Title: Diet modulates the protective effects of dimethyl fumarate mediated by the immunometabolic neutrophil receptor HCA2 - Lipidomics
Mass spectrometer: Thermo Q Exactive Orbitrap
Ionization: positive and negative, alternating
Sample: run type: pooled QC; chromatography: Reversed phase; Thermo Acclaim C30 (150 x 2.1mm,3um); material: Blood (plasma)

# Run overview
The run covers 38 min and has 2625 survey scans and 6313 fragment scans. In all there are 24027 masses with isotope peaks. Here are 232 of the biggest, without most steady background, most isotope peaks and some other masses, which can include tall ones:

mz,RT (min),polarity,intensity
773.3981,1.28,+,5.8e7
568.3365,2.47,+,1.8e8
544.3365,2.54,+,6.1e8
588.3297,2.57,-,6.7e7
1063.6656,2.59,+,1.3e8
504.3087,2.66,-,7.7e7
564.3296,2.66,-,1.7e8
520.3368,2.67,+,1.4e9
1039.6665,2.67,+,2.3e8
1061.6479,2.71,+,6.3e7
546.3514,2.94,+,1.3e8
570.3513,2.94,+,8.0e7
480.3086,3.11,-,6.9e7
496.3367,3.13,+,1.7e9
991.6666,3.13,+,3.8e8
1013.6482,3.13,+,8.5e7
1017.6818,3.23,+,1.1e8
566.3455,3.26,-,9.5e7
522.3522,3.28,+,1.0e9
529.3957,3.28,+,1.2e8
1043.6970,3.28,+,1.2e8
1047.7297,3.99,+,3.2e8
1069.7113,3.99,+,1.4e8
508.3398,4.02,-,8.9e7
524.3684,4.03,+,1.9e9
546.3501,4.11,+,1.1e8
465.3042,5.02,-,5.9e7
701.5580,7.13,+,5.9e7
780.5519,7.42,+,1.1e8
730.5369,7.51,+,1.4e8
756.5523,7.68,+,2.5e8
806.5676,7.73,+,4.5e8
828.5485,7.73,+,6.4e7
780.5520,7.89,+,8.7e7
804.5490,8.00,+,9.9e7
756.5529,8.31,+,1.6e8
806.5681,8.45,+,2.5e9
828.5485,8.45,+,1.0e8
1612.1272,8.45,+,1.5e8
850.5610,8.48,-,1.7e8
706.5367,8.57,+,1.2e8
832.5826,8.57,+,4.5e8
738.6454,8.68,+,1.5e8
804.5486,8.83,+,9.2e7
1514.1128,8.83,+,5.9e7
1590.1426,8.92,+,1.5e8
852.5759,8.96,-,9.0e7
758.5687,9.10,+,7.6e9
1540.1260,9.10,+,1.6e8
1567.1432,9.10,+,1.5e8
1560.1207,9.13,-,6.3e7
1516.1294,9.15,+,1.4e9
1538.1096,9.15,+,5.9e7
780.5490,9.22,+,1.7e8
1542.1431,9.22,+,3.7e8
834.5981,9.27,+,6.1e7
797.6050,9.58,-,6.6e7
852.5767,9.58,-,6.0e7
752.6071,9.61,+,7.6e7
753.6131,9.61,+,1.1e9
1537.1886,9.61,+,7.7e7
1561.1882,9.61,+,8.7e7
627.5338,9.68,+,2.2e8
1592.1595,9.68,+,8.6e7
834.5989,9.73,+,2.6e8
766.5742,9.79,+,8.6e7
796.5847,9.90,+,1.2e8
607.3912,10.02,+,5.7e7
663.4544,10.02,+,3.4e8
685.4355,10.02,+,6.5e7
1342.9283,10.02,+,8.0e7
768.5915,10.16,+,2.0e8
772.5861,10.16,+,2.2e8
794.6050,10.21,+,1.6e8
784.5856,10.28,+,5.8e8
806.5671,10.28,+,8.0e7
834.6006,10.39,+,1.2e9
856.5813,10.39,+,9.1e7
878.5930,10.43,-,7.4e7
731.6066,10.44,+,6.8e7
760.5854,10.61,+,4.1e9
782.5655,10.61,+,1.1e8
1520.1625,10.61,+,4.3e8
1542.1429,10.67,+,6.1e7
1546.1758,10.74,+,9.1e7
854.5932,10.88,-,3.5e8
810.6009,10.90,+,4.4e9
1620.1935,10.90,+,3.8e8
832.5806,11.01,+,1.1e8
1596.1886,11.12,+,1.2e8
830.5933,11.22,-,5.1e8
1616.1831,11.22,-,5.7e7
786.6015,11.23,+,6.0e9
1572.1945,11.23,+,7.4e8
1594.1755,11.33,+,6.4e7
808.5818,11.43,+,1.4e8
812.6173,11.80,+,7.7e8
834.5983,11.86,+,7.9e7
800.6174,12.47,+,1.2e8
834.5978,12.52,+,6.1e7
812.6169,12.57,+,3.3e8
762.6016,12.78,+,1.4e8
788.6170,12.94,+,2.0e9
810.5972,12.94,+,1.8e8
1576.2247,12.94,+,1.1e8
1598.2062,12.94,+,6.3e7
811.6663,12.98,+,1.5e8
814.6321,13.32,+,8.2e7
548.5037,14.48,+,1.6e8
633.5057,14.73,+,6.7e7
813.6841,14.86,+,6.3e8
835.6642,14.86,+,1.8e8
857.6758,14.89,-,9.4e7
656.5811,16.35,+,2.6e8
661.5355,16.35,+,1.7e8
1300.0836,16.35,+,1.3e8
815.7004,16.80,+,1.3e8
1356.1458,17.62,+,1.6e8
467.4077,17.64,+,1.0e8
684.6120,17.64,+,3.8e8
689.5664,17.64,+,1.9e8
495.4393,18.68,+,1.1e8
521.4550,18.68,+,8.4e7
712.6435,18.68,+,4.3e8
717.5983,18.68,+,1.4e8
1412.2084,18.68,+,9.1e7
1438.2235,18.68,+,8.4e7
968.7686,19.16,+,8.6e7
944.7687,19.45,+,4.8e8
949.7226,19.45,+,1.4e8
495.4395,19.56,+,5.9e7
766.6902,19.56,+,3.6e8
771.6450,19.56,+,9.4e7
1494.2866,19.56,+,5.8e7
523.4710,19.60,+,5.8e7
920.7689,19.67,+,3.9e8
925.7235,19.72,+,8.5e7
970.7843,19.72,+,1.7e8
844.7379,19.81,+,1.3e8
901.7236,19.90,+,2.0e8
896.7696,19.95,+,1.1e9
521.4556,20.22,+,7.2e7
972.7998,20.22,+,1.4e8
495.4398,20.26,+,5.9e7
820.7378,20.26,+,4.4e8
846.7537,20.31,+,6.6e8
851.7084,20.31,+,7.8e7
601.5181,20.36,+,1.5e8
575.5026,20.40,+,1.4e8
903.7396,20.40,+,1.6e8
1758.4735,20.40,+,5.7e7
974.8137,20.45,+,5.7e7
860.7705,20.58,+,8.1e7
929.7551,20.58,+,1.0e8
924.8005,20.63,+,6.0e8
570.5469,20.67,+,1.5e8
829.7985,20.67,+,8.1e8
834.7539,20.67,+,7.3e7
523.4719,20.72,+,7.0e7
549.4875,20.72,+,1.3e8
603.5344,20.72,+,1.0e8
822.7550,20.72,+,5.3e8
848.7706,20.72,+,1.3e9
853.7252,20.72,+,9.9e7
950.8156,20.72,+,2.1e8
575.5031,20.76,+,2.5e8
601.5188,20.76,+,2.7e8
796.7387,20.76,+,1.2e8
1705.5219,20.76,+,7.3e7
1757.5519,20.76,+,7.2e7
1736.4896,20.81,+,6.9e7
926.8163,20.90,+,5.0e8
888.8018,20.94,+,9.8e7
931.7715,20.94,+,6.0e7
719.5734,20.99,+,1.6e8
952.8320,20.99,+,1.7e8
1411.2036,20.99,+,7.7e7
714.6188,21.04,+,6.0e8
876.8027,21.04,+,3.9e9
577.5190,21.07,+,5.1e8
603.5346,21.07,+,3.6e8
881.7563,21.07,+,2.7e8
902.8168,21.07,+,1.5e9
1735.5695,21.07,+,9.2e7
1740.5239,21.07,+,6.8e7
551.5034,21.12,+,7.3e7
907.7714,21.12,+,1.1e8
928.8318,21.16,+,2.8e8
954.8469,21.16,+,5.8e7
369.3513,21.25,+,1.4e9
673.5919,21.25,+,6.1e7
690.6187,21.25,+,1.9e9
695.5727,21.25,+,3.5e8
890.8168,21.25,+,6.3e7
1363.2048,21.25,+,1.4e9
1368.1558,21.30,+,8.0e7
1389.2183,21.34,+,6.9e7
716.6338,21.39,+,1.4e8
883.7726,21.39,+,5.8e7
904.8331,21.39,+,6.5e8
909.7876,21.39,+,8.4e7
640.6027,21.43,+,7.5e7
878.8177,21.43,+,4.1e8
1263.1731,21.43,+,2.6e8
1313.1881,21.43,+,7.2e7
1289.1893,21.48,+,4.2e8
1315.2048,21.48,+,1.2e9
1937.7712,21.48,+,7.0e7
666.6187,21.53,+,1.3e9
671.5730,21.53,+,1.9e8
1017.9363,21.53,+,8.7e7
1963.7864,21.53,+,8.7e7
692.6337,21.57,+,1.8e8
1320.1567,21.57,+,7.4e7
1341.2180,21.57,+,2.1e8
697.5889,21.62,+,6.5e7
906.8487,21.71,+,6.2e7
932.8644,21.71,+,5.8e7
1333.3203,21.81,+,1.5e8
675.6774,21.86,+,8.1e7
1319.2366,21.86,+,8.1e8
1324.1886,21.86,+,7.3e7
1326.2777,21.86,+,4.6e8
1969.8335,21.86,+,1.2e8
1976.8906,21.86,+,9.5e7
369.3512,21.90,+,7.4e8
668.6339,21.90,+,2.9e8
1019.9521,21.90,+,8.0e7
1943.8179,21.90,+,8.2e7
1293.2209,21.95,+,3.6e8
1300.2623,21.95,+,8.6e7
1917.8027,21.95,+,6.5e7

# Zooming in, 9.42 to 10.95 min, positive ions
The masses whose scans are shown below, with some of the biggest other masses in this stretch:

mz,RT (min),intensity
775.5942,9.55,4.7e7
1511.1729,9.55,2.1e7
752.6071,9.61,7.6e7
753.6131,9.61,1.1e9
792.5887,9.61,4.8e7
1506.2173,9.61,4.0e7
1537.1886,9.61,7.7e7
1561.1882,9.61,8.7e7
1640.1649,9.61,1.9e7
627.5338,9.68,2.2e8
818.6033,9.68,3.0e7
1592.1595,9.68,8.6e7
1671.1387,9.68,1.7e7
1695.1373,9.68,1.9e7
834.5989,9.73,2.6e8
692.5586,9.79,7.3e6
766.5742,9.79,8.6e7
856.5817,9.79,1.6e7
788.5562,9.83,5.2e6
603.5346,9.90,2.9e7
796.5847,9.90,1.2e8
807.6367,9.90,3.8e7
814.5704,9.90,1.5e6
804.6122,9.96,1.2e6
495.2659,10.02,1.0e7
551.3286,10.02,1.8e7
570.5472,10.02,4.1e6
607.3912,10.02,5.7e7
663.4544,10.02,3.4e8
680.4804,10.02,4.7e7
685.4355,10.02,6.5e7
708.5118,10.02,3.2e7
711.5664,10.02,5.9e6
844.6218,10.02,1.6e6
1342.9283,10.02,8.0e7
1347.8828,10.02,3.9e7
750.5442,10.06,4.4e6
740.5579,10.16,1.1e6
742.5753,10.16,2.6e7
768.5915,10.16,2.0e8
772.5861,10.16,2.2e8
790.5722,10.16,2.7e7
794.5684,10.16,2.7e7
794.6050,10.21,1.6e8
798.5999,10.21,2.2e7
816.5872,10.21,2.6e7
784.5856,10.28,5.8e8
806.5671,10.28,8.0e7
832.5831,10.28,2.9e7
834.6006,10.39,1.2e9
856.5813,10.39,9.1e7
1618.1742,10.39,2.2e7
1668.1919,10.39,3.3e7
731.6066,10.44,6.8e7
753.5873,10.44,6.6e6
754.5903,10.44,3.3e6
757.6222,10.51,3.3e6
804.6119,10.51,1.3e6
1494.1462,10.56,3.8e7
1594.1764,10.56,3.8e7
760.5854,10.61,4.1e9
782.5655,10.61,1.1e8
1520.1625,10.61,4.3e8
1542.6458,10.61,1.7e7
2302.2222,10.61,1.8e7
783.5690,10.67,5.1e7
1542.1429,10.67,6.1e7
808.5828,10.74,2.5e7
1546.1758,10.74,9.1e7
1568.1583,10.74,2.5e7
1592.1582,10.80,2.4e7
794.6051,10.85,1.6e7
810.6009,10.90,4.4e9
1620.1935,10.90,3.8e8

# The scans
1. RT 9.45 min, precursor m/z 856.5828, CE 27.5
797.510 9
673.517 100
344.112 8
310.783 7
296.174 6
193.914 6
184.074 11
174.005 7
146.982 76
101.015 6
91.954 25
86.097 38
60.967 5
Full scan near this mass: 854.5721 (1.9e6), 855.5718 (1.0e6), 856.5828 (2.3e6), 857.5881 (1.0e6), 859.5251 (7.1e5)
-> Lipid PC 40:6 (C48H84NO8P, [M+Na]+); chains and positions are not fixed. This ion alone may not settle the call. Confidence 0.91.
Annotated peaks: m/z 797.510 C45H75NaO8P+ loss of C3H9N; m/z 146.982 C2H5NaO4P+; m/z 86.097 C5H12N+

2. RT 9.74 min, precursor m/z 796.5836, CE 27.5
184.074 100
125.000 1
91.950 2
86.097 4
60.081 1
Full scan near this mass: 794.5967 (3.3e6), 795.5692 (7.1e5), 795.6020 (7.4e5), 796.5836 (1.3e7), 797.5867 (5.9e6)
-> Ion formula C45H83NO8P+; adduct and structure open. Confidence 1.00.
Annotated peaks: m/z 184.074 C5H15NO4P+; m/z 86.097 C5H12N+

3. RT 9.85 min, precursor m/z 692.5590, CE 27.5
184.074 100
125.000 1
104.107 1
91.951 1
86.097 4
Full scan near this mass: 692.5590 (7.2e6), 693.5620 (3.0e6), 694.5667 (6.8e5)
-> Lipid: PC O-30:0 (C38H78NO7P, [M+H]+). Sum composition; the individual chains are not resolved.
Annotated peaks: m/z 184.074 C5H15NO4P+

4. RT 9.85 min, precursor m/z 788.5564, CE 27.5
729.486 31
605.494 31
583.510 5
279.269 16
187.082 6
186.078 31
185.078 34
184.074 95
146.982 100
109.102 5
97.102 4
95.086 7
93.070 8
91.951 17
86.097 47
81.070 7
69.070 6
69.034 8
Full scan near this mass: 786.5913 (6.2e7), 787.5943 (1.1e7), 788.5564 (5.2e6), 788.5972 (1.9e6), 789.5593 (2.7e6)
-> Ion formula C44H80NNaO7P+; adduct and structure open. Confidence 0.93.
Annotated peaks: m/z 729.486 C41H71NaO7P+ loss of C3H9N; m/z 146.982 C2H5NaO4P+; m/z 109.102 C8H13+; m/z 97.102 C7H13+; m/z 95.086 C7H11+; m/z 93.070 C7H9+; m/z 86.097 C5H12N+; m/z 81.070 C6H9+; m/z 69.070 C5H9+; m/z 69.034 C4H5O+

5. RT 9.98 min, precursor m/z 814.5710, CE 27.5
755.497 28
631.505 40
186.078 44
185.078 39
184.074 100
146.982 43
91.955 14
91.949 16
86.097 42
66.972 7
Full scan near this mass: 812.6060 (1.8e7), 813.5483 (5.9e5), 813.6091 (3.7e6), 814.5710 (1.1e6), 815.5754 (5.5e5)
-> Tentative composition C46H82NNaO7P+. This scan alone may not settle the call. Confidence 0.88.
Annotated peaks: m/z 755.497 C43H73NaO7P+ loss of C3H9N; m/z 146.982 C2H5NaO4P+; m/z 86.097 C5H12N+

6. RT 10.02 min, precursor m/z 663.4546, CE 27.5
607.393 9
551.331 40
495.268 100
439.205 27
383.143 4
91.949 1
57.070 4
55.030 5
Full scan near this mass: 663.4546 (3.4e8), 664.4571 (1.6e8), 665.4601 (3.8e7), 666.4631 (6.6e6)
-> [M+H]+, C42H63O4P, CC(C)(C)c1ccc(OP(=O)(Oc2ccc(C(C)(C)C)cc2C(C)(C)C)Oc2ccc(C(C)(C)C)cc2C(C)(C)C)c(C(C)(C)C)c1, Tris(2,4-di-tert-butylphenyl)phosphate [level 2].
Annotated peaks: m/z 607.393 C38H56O4P+ loss of C4H8; m/z 551.331 C34H48O4P+; m/z 495.268 C30H40O4P+; m/z 439.205 C26H32O4P+; m/z 383.143 C22H24O4P+

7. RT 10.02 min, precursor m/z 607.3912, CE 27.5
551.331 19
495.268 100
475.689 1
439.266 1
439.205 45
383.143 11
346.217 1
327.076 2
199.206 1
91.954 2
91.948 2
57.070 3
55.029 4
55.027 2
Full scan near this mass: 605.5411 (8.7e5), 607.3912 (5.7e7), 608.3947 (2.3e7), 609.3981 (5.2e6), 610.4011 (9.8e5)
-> Ion C38H56O4P+, likely [M+H]+ of C38H55O4P; structure open. Confidence 0.88.
Annotated peaks: m/z 551.331 C34H48O4P+ loss of C4H8; m/z 495.268 C30H40O4P+; m/z 439.205 C26H32O4P+; m/z 383.143 C22H24O4P+
Chance of each structure for C38H55O4P [M+H]+: CC(C)(C)c1ccc(OP(=O)(Oc2ccc(C(C)(C)C)cc2C(C)(C)C)Oc2ccc(C(C)(C)C)cc2C(C)(C)C)cc1 (in silico) 0.16; (2-tert-butylphenyl) bis(2,4-ditert-butylphenyl) phosphate, CC(C)(C)c1ccc(OP(=O)(Oc2ccccc2C(C)(C)C)Oc2ccc(C(C)(C)C)cc2C(C)(C)C)c(C(C)(C)C)c1 0.04; not listed 0.80

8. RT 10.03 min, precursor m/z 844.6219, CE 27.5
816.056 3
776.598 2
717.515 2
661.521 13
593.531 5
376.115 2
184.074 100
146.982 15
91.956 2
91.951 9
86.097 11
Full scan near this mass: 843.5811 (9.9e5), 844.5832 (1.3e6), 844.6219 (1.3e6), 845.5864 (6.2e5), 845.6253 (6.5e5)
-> A weak lead: PC O-42:8, C50H86NO7P, [M+H]+. This scan alone may not settle the call. Confidence 0.69. The spectrum may be mixed.
Annotated peaks: m/z 184.074 C5H15NO4P+; m/z 86.097 C5H12N+

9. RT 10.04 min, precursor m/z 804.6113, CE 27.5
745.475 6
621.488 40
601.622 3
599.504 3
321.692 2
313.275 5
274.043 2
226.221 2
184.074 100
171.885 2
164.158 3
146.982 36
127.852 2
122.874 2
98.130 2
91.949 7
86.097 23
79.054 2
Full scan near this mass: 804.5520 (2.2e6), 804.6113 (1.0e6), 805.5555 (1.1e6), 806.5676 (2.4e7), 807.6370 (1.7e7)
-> Tentative composition C44H87NO9P+. This scan alone may not settle the call. Confidence 0.78. The spectrum may be mixed.
Annotated peaks: m/z 621.488 C34H70O7P+; m/z 313.275 C19H37O3+; m/z 184.074 C5H15NO4P+; m/z 86.097 C5H12N+

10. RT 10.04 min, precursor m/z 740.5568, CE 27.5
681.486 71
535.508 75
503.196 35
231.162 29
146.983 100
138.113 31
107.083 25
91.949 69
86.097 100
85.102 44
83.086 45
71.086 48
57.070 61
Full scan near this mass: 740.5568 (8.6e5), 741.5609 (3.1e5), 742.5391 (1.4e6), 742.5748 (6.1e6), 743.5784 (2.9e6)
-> Ion C40H80NNaO7P+, likely [M+Na]+ of C40H80NO7P; structure open. Confidence 0.87.
Annotated peaks: m/z 681.486 C37H71NaO7P+ loss of C3H9N; m/z 146.983 C2H5NaO4P+; m/z 86.097 C5H12N+; m/z 85.102 C6H13+; m/z 83.086 C6H11+; m/z 71.086 C5H11+; m/z 57.070 C4H9+

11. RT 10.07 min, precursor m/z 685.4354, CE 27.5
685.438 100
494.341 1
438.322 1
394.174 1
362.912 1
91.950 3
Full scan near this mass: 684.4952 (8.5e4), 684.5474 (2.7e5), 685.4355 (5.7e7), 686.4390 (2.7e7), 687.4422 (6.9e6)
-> Elutes with scan 6, and together they fit one molecule, C42H63O4P, as [M+H]+ there and [M+Na]+ here. That would make the ion C42H63NaO4P+.

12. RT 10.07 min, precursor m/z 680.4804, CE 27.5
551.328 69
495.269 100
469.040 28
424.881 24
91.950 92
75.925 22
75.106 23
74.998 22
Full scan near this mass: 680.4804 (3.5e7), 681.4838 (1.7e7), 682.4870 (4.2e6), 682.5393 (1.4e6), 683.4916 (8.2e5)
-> Appears at about the same time as scan 6, and the two masses fit one molecule, C42H63O4P, as [M+H]+ there and [M+NH4]+ here. That would make the ion C42H67NO4P+.

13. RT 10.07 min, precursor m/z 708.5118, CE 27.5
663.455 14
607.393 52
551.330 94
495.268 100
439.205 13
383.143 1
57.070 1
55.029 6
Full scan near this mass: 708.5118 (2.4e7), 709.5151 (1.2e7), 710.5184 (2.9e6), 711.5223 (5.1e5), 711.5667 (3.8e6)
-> Neutral losses: C2H7N to 663.455. Small ions: 55.029 C2H3N2+.

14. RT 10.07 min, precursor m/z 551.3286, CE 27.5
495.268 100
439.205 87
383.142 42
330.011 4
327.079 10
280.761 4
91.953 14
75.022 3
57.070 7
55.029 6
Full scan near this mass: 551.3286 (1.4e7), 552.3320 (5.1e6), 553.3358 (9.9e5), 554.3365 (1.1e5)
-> Comes out with scan 6, which has this ion among its fragments, so it may be a piece formed before the scan. Without that clue: Tentatively bis(2,4-ditert-butylphenyl) phenyl phosphate, CC(C)(C)c1ccc(OP(=O)(Oc2ccccc2)Oc2ccc(C(C)(C)C)cc2C(C)(C)C)c(C(C)(C)C)c1 (C34H47O4P, [M+H]+). Confidence 0.54.
Annotated peaks: m/z 495.268 C30H40O4P+ loss of C4H8; m/z 439.205 C26H32O4P+; m/z 383.142 C22H24O4P+; m/z 327.079 C18H16O4P+; m/z 57.070 C4H9+
Chance of each structure for C34H47O4P [M+H]+: bis(2,4-ditert-butylphenyl) phenyl phosphate, CC(C)(C)c1ccc(OP(=O)(Oc2ccccc2)Oc2ccc(C(C)(C)C)cc2C(C)(C)C)c(C(C)(C)C)c1 0.54; not listed 0.46

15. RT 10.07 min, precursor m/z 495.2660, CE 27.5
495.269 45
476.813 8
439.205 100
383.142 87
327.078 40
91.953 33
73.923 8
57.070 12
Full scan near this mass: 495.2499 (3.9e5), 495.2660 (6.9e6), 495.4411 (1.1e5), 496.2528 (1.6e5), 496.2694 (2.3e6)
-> Elutes with scan 6, which has this ion among its fragments, so it may be a piece formed before the scan. Without that clue: Tentatively tris(4-tert-butylphenyl) phosphate, CC(C)(C)c1ccc(OP(=O)(Oc2ccc(C(C)(C)C)cc2)Oc2ccc(C(C)(C)C)cc2)cc1 (C30H39O4P, [M+H]+). Confidence 0.51.
Annotated peaks: m/z 495.269 precursor; m/z 439.205 C26H32O4P+ loss of C4H8; m/z 383.142 C22H24O4P+; m/z 327.078 C18H16O4P+; m/z 57.070 C4H9+
Chance of each structure for C30H39O4P [M+H]+: tris(4-tert-butylphenyl) phosphate, CC(C)(C)c1ccc(OP(=O)(Oc2ccc(C(C)(C)C)cc2)Oc2ccc(C(C)(C)C)cc2)cc1 0.51; Tris(tert-butylphenyl) phosphate, CC(C)(C)c1ccccc1OP(=O)(Oc1ccccc1C(C)(C)C)Oc1ccccc1C(C)(C)C 0.09; tris[4-(2-methylpropyl)phenyl] phosphate, CC(C)Cc1ccc(OP(=O)(Oc2ccc(CC(C)C)cc2)Oc2ccc(CC(C)C)cc2)cc1 0.06; not listed 0.34

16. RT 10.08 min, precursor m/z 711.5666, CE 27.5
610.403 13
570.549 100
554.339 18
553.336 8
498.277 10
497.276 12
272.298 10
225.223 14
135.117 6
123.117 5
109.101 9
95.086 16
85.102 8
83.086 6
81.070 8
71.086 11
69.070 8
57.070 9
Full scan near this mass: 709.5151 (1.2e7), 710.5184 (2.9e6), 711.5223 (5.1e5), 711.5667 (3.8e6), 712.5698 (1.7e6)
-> Neutral losses: C2H8NO4P to 570.549. Small ions: 123.117 C9H15+, 109.101 C8H13+, 95.086 C7H11+, 85.102 C6H13+, 83.086 C6H11+, 81.070 C6H9+, 71.086 C5H11+, 69.070 C5H9+, 57.070 C4H9+.

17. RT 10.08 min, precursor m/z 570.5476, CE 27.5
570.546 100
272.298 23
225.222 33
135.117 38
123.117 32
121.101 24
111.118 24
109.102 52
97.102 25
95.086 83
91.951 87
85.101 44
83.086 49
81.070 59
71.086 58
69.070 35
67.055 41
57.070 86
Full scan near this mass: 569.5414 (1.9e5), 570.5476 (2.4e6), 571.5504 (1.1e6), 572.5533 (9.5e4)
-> Small ions: 135.117 C10H15+, 123.117 C9H15+, 121.101 C9H13+, 111.118 C8H15+, 109.102 C8H13+, 97.102 C7H13+, 95.086 C7H11+, 85.101 C6H13+, 83.086 C6H11+, 81.070 C6H9+, 71.086 C5H11+, 69.070 C5H9+, 67.055 C5H7+, 57.070 C4H9+.

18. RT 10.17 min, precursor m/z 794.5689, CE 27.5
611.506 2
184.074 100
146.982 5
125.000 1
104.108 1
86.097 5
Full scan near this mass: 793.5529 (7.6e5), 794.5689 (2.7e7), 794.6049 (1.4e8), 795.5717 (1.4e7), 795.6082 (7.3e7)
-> Ion formula C43H82NNaO8P+; adduct and structure open. This ion alone may not settle the call. Confidence 0.98.
Annotated peaks: m/z 146.982 C2H5NaO4P+; m/z 86.097 C5H12N+

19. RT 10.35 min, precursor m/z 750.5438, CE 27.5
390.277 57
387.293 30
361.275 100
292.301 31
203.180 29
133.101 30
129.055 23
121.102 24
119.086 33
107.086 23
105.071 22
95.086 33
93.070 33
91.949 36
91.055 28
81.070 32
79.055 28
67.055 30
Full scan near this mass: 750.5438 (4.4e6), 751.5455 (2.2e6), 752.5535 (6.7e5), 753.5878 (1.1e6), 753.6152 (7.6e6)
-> Ion formula C43H77NO7P+; adduct and structure open. Confidence 1.00.
Annotated peaks: m/z 387.293 C25H39O3+; m/z 361.275 C23H37O3+; m/z 292.301 C20H38N+; m/z 203.180 C15H23+; m/z 133.101 C10H13+; m/z 129.055 C6H9O3+; m/z 121.102 C9H13+; m/z 119.086 C9H11+; m/z 107.086 C8H11+; m/z 105.071 C8H9+; m/z 95.086 C7H11+; m/z 93.070 C7H9+; m/z 91.055 C7H7+; m/z 81.070 C6H9+; m/z 79.055 C6H7+; m/z 67.055 C5H7+

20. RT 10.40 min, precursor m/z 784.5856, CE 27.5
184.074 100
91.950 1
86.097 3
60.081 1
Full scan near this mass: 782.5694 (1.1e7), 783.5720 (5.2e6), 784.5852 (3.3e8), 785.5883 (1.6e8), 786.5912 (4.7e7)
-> Ion C44H83NO8P+, likely [M+H]+ of C44H82NO8P; structure open. Confidence 0.91.
Annotated peaks: m/z 184.074 C5H15NO4P+

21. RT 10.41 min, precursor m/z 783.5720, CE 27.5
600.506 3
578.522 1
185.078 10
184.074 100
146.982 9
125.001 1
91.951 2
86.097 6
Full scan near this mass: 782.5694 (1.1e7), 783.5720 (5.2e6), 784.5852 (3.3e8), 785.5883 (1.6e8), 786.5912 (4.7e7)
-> Tentative composition C42H82NNaO8P+. The selected precursor is its M+1 isotope peak. Confidence 0.84.

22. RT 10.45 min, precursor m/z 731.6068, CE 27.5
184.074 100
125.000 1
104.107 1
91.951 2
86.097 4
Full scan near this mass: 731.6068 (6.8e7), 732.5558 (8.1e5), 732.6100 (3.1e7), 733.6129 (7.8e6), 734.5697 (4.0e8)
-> Level 3: SM 36:1;O2 | C41H83N2O6P | [M+H]+. Only the total of carbons and double bonds is known.
Annotated peaks: m/z 184.074 C5H15NO4P+

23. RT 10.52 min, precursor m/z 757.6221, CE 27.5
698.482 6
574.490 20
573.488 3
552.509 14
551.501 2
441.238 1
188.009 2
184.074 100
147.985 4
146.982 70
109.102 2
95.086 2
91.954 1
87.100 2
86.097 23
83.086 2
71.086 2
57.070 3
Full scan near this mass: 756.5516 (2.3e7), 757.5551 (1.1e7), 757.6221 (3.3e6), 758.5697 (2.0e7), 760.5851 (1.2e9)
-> Lipid SM 38:2;O2 (C43H85N2O6P, [M+H]+); chains and positions are not fixed. Confidence 0.97.
Annotated peaks: m/z 184.074 C5H15NO4P+; m/z 86.097 C5H12N+

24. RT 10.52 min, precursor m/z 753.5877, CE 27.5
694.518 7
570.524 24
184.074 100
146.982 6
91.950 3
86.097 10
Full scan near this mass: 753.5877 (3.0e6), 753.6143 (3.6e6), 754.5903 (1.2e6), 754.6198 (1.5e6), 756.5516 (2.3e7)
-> Comes out with scan 22, and together they fit one molecule, C41H83N2O6P, as [M+H]+ there and [M+Na]+ here. So this ion is probably C41H83N2NaO6P+.
Annotated peaks: m/z 694.518 C38H74NNaO6P+ loss of C3H9N; m/z 146.982 C2H5NaO4P+; m/z 86.097 C5H12N+

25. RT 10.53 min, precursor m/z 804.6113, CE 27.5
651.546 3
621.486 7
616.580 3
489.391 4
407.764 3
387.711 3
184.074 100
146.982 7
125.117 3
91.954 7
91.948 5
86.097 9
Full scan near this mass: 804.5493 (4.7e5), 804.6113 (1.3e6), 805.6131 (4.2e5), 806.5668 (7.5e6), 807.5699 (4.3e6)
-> Tentative composition C44H87NO9P+. This ion alone may not settle the call. Confidence 0.78.
Annotated peaks: m/z 621.486 C34H70O7P+; m/z 184.074 C5H15NO4P+; m/z 86.097 C5H12N+

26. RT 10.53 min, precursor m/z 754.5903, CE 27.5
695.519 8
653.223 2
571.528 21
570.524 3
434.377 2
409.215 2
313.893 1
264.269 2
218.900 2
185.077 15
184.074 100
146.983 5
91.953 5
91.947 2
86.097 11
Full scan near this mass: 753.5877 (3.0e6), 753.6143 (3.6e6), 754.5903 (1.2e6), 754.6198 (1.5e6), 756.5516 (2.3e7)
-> Tentative composition C41H83N2NaO6P+. The selected precursor is its M+1 isotope peak. Confidence 0.90. The spectrum may be mixed.

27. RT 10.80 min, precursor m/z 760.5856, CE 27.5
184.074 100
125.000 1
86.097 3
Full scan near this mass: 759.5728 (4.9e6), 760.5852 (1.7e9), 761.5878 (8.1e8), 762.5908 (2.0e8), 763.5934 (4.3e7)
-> Ion C42H83NO8P+, likely [M+H]+ of C42H82NO8P; structure open. Confidence 0.94. Class: Glycerophospholipids.
Annotated peaks: m/z 184.074 C5H15NO4P+

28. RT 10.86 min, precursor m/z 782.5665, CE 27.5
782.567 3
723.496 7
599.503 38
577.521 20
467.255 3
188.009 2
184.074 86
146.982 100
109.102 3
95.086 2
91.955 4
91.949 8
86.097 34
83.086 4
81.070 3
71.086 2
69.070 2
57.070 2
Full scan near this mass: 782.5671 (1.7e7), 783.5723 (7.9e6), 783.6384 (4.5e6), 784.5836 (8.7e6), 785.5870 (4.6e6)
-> Comes out with scan 27, and the two masses fit one molecule, C42H82NO8P, as [M+H]+ there and [M+Na]+ here. So this ion is probably C42H82NNaO8P+.
Annotated peaks: m/z 782.567 precursor; m/z 723.496 C39H73NaO8P+ loss of C3H9N; m/z 146.982 C2H5NaO4P+; m/z 86.097 C5H12N+

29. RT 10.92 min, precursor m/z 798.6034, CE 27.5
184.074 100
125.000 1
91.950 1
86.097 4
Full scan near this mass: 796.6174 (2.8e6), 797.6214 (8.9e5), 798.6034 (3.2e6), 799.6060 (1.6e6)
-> Tentative composition C45H85NO8P+.
Annotated peaks: m/z 184.074 C5H15NO4P+

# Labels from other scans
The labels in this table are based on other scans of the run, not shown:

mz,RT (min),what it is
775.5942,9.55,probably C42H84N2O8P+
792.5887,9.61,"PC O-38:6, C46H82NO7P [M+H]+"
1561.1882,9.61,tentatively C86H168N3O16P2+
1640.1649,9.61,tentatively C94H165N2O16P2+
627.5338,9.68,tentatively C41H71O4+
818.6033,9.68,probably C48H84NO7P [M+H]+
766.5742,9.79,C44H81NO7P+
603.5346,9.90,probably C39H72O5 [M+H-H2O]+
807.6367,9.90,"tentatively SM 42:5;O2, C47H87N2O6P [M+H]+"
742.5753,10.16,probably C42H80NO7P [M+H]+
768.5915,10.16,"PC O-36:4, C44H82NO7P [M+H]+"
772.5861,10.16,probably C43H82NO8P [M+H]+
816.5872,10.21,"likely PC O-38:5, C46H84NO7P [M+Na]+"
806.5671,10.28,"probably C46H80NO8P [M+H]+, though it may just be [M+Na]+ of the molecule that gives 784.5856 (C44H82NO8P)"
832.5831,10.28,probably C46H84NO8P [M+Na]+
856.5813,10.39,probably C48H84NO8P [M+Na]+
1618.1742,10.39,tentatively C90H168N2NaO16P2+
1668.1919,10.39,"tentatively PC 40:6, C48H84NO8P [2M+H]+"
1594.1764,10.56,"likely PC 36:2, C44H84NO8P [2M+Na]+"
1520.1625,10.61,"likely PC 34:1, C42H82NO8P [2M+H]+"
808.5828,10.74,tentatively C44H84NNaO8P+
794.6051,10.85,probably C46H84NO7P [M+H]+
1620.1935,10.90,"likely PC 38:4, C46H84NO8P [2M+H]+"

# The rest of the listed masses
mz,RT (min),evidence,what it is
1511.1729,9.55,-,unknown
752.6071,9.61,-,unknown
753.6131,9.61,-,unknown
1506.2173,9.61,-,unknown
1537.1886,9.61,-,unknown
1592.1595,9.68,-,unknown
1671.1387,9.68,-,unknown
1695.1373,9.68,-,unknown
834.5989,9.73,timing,probably [M+H]+ of the molecule that gives 856.5817 (likely PC 40:6)
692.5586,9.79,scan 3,"PC O-30:0, C38H78NO7P [M+H]+"
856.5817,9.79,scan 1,"likely PC 40:6, C48H84NO8P [M+Na]+"
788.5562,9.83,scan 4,C44H80NNaO7P+
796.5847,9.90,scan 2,C45H83NO8P+
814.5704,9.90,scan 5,tentatively C46H82NNaO7P+
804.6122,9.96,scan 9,tentatively C44H87NO9P+ (the spectrum may be mixed)
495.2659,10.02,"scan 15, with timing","tentatively tris(4-tert-butylphenyl) phosphate, C30H39O4P [M+H]+, usually a lab contaminant, though it may just be an in-source fragment of the molecule that gives 663.4544 (putatively Tris(2,4-di-tert-butylphenyl)phosphate), usually a lab contaminant"
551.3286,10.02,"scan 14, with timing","tentatively bis(2,4-ditert-butylphenyl) phenyl phosphate, C34H47O4P [M+H]+, usually a lab contaminant, though it may just be an in-source fragment of the molecule that gives 663.4544 (putatively Tris(2,4-di-tert-butylphenyl)phosphate), usually a lab contaminant"
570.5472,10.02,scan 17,unknown
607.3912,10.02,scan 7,probably C38H55O4P [M+H]+
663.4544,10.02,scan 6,"putatively Tris(2,4-di-tert-butylphenyl)phosphate, C42H63O4P [M+H]+, usually a lab contaminant"
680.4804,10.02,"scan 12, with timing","probably [M+NH4]+ of the molecule that gives 663.4544 (putatively Tris(2,4-di-tert-butylphenyl)phosphate), usually a lab contaminant"
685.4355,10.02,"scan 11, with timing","probably [M+Na]+ of the molecule that gives 663.4544 (putatively Tris(2,4-di-tert-butylphenyl)phosphate), usually a lab contaminant"
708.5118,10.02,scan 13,unknown
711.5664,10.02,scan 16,unknown
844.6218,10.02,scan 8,"tentatively PC O-42:8, C50H86NO7P [M+H]+ (the spectrum may be mixed)"
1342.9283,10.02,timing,"probably [2M+NH4]+ of the molecule that gives 663.4544 (putatively Tris(2,4-di-tert-butylphenyl)phosphate), usually a lab contaminant"
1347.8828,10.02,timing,"probably [2M+Na]+ of the molecule that gives 663.4544 (putatively Tris(2,4-di-tert-butylphenyl)phosphate), usually a lab contaminant"
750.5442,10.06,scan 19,C43H77NO7P+
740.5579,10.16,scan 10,probably C40H80NO7P [M+Na]+
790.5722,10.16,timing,probably [M+Na]+ of the molecule that gives 768.5915 (PC O-36:4)
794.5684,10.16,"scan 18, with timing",probably [M+Na]+ of the molecule that gives 772.5861 (C43H82NO8P)
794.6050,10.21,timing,probably [M+H]+ of the molecule that gives 816.5872 (likely PC O-38:5)
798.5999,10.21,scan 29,tentatively C45H85NO8P+
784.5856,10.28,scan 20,probably C44H82NO8P [M+H]+
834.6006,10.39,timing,probably [M+H]+ of the molecule that gives 1668.1919 (tentatively PC 40:6)
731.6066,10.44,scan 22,"SM 36:1;O2, C41H83N2O6P [M+H]+"
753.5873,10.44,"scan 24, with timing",probably [M+Na]+ of the molecule that gives 731.6066 (SM 36:1;O2)
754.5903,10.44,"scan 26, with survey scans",probably an isotope peak of 753.5873
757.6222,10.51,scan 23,"SM 38:2;O2, C43H85N2O6P [M+H]+"
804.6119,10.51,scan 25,tentatively C44H87NO9P+
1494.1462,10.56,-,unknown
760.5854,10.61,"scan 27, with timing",probably [M+H]+ of the molecule that gives 1520.1625 (likely PC 34:1)
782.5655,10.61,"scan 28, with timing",probably [M+Na]+ of the molecule that gives 1520.1625 (likely PC 34:1)
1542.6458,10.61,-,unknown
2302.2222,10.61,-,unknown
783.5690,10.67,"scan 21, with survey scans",probably an isotope peak of 782.5655
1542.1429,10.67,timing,probably [2M+Na]+ of the molecule that gives 1520.1625 (likely PC 34:1)
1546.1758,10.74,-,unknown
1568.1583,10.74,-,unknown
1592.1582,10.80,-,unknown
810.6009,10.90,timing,probably [M+H]+ of the molecule that gives 1620.1935 (likely PC 38:4)

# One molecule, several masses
- At 9.79 min, 2 masses probably come from one molecule, likely PC 40:6 (C48H84NO8P): 856.5817 [M+Na]+ and 834.5989 [M+H]+.
- At 10.02 min, 5 masses probably come from one molecule, putatively Tris(2,4-di-tert-butylphenyl)phosphate (C42H63O4P), usually a lab contaminant: 663.4544 [M+H]+, 685.4355 [M+Na]+, 680.4804 [M+NH4]+, 1347.8828 [2M+Na]+ and 1342.9283 [2M+NH4]+.
- At 10.16 min, 2 masses probably come from one molecule, PC O-36:4 (C44H82NO7P): 768.5915 [M+H]+ and 790.5722 [M+Na]+.
- At 10.16 min, 2 masses probably come from one molecule, C43H82NO8P: 772.5861 [M+H]+ and 794.5684 [M+Na]+.
- At 10.21 min, 2 masses probably come from one molecule, likely PC O-38:5 (C46H84NO7P): 816.5872 [M+Na]+ and 794.6050 [M+H]+.
- At 10.39 min, 2 masses probably come from one molecule, tentatively PC 40:6 (C48H84NO8P): 1668.1919 [2M+H]+ and 834.6006 [M+H]+.
- At 10.44 min, 2 masses probably come from one molecule, SM 36:1;O2 (C41H83N2O6P): 731.6066 [M+H]+ and 753.5873 [M+Na]+.
- At 10.61 min, 4 masses probably come from one molecule, likely PC 34:1 (C42H82NO8P): 1520.1625 [2M+H]+, 760.5854 [M+H]+, 782.5655 [M+Na]+ and 1542.1429 [2M+Na]+.
- At 10.90 min, 2 masses probably come from one molecule, likely PC 38:4 (C46H84NO8P): 1620.1935 [2M+H]+ and 810.6009 [M+H]+.